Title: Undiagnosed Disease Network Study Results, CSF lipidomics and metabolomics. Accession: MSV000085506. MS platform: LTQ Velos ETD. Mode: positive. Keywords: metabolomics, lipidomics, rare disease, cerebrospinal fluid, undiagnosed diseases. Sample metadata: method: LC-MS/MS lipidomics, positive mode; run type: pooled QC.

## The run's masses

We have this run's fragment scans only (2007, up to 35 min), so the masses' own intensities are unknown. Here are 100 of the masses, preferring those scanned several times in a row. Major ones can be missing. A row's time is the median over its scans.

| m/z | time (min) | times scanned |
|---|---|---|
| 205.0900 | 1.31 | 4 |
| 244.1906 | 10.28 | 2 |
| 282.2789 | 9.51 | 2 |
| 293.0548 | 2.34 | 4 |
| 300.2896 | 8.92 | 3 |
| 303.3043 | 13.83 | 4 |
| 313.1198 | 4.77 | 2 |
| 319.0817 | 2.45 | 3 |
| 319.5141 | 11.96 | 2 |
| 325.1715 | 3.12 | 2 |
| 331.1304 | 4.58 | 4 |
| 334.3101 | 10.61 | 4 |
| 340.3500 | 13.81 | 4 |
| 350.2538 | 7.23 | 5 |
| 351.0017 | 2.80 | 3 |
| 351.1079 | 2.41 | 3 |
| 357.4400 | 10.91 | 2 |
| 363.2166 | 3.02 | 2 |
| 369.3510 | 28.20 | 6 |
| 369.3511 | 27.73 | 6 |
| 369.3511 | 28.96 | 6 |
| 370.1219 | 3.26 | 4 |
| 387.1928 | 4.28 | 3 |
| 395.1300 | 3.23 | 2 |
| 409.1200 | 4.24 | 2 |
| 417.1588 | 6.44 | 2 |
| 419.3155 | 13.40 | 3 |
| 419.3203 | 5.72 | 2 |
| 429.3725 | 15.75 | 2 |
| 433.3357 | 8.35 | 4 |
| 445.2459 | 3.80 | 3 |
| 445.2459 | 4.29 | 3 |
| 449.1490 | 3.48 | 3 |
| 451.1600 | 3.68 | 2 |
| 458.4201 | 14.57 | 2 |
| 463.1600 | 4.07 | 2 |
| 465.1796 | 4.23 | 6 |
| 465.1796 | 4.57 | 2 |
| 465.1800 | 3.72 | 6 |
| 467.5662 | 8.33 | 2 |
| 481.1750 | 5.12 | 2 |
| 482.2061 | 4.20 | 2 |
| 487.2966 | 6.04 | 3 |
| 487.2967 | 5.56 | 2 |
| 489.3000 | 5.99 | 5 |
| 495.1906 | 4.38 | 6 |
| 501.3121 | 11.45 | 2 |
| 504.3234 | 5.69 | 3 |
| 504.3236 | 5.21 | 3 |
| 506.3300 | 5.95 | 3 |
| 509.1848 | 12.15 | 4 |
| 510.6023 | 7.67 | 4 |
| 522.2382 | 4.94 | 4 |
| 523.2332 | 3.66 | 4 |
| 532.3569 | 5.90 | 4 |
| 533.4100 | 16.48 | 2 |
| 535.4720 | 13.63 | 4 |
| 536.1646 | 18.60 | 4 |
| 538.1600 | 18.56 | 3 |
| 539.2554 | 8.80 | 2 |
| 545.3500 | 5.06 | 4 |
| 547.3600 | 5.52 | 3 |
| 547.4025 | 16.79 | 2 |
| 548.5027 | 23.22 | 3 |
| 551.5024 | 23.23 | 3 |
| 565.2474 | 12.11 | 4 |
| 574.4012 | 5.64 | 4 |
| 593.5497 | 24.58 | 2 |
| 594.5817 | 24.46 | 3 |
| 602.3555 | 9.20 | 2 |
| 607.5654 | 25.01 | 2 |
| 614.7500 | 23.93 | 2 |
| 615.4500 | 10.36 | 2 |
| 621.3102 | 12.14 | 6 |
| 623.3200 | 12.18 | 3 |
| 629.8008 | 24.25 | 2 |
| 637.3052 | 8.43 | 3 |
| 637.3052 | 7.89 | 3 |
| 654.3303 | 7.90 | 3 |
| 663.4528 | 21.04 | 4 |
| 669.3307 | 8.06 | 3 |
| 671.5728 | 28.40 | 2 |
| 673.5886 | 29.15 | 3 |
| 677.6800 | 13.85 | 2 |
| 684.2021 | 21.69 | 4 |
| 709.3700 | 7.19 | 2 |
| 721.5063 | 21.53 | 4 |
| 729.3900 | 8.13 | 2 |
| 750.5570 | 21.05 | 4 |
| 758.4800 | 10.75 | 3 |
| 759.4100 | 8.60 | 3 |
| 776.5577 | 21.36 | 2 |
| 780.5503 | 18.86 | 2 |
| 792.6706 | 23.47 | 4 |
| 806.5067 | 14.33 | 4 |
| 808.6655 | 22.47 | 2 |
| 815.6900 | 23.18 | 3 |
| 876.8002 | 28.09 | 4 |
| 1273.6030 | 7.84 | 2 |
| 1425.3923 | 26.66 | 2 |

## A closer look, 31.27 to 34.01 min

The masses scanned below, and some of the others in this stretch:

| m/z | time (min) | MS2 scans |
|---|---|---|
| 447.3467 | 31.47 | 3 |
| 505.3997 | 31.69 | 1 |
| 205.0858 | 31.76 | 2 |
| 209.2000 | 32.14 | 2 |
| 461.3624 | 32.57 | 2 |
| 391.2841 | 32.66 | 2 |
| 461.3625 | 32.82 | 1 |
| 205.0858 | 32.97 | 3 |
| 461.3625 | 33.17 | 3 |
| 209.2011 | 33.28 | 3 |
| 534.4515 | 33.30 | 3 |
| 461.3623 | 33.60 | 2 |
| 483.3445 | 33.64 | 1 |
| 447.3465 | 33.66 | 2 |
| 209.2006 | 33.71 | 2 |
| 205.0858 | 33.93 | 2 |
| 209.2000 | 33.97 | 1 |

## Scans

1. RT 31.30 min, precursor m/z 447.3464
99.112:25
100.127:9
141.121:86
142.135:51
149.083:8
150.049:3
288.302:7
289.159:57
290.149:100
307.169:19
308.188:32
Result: Best ion formula, uncertain: C28H47O4+. This scan alone may not settle the call. Much of the strong signal is not assigned to this ion.

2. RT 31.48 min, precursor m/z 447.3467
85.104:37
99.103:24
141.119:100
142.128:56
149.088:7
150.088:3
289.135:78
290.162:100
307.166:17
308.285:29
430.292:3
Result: Best ion formula, uncertain: C28H47O4+. This scan alone may not settle the call. Much of the strong signal is not assigned to this ion.

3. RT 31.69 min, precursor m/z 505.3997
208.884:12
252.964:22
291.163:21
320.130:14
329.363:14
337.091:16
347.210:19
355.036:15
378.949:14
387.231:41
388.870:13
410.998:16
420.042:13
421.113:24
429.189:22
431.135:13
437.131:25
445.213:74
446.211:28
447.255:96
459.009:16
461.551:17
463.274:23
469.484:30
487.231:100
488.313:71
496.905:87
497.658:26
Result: Best ion formula, uncertain: C30H53N2O4+. This scan alone may not settle the call. Much of the strong signal is not assigned to this ion.

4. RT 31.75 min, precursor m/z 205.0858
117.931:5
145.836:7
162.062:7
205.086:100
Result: Best ion formula, uncertain: C12H13O3+.

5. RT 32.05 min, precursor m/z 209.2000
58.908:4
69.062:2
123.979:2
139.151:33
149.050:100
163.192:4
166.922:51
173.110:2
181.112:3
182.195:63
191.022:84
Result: Best ion formula, uncertain: C13H25N2+. This scan alone may not settle the call. Much of the strong signal is not assigned to this ion.

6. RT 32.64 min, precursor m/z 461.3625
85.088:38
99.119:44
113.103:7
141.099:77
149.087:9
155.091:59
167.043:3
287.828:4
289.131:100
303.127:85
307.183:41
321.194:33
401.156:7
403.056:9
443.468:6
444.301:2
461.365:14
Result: Best ion formula, uncertain: C29H49O4+. This scan alone may not settle the call. Much of the strong signal is not assigned to this ion.

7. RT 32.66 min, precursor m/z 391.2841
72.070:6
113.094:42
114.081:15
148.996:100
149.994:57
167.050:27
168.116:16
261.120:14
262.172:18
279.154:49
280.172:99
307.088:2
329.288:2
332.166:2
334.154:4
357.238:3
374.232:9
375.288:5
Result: Best ion formula, uncertain: C24H39O4+. Much of the strong signal is not assigned to this ion.

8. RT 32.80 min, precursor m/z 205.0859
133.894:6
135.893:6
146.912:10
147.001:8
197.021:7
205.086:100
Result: Best ion formula, uncertain: C12H13O3+. This scan alone may not settle the call.

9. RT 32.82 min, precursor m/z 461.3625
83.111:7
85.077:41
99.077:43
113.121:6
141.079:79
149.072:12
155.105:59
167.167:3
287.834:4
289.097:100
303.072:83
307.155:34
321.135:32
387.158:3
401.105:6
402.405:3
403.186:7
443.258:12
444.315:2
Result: Best ion formula, uncertain: C29H49O4+. This scan alone may not settle the call. Much of the strong signal is not assigned to this ion.

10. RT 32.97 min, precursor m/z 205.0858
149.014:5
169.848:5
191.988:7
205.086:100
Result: Best ion formula, uncertain: C12H13O3+.

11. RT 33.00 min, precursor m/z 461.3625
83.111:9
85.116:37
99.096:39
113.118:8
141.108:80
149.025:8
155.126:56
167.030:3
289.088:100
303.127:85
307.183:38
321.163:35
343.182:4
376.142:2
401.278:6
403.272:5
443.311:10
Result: Best ion formula, uncertain: C29H49O4+. This scan alone may not settle the call. Much of the strong signal is not assigned to this ion.

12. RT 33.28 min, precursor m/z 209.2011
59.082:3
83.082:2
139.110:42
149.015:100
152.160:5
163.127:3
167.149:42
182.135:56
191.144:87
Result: Best ion formula, uncertain: C13H25N2+. This scan alone may not settle the call. Much of the strong signal is not assigned to this ion.

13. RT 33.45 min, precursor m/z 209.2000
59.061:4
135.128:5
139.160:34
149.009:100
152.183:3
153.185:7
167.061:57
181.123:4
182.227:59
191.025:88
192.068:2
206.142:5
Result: Best ion formula, uncertain: C13H25N2+. This scan alone may not settle the call. Much of the strong signal is not assigned to this ion.

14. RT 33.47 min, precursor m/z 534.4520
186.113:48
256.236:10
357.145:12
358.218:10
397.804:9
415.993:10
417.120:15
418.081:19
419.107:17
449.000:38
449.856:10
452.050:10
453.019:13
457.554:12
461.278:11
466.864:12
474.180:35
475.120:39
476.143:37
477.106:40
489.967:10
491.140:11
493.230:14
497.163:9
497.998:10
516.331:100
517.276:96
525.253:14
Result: Best ion formula, uncertain: C33H60NO4+. This scan alone may not settle the call. Much of the strong signal is not assigned to this ion.

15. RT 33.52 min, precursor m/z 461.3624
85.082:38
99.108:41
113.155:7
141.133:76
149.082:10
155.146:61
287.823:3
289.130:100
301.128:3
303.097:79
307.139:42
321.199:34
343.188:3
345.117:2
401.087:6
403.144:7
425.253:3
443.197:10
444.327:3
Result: Best ion formula, uncertain: C29H49O4+. Another ion of the same compound would help confirm this. Much of the strong signal is not assigned to this ion.

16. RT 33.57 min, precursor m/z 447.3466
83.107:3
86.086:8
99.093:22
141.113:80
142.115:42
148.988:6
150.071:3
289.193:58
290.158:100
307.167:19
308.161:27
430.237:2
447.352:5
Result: Best ion formula, uncertain: C28H47O4+. This scan alone may not settle the call. Much of the strong signal is not assigned to this ion.

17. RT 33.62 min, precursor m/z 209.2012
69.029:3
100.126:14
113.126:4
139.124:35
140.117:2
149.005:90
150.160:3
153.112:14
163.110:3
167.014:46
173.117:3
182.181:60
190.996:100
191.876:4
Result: Best ion formula, uncertain: C13H25N2+. This scan alone may not settle the call. Much of the strong signal is not assigned to this ion.

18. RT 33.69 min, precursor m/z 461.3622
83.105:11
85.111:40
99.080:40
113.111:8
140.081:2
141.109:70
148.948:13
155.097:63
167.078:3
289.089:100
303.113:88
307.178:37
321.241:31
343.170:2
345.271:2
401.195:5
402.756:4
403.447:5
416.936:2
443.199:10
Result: Best ion formula, uncertain: C29H49O4+. Much of the strong signal is not assigned to this ion.

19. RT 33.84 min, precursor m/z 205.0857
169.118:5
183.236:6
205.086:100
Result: Composition C12H13O3+; not identified further. This scan alone may not settle the call.

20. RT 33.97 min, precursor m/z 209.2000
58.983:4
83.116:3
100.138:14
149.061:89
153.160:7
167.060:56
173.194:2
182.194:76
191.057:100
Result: Likely siloxane background ion. This scan alone may not settle the call.

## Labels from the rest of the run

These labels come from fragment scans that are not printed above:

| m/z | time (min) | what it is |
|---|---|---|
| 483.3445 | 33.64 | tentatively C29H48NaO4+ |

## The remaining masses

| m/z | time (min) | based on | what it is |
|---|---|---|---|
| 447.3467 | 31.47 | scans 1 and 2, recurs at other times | tentatively C28H47O4+ (the spectrum may be mixed) (perhaps background, or a peak's tail) |
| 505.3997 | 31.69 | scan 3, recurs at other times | tentatively C30H53N2O4+ (the spectrum may be mixed) (perhaps background, or a peak's tail) |
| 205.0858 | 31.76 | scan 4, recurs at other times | tentatively C12H13O3+ (perhaps background, or a peak's tail) |
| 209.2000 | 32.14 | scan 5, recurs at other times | tentatively C13H25N2+ (the spectrum may be mixed) (perhaps background, or a peak's tail) |
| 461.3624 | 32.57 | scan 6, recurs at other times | tentatively C29H49O4+ (the spectrum may be mixed) (perhaps background, or a peak's tail) |
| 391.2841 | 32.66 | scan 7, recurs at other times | tentatively C24H39O4+ (the spectrum may be mixed) (perhaps background, or a peak's tail) |
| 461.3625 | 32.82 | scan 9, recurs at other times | tentatively C29H49O4+ (the spectrum may be mixed) (perhaps background, or a peak's tail) |
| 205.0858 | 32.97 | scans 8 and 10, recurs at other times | tentatively C12H13O3+ (perhaps background, or a peak's tail) |
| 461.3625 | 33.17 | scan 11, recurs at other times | tentatively C29H49O4+ (the spectrum may be mixed) (perhaps background, or a peak's tail) |
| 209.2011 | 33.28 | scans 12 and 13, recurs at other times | tentatively C13H25N2+ (the spectrum may be mixed) (perhaps background, or a peak's tail) |
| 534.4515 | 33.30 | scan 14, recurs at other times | tentatively C33H60NO4+ (the spectrum may be mixed) (perhaps background, or a peak's tail) |
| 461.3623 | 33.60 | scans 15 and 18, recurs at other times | tentatively C29H49O4+ (the spectrum may be mixed) (perhaps background, or a peak's tail) |
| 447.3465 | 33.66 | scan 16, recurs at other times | tentatively C28H47O4+ (the spectrum may be mixed) (perhaps background, or a peak's tail) |
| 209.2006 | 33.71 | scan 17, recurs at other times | tentatively C13H25N2+ (the spectrum may be mixed) (perhaps background, or a peak's tail) |
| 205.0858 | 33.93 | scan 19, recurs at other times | probably C12H13O3+ (perhaps background, or a peak's tail) |
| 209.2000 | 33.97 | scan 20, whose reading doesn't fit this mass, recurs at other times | unlabelled (perhaps background, or a peak's tail) |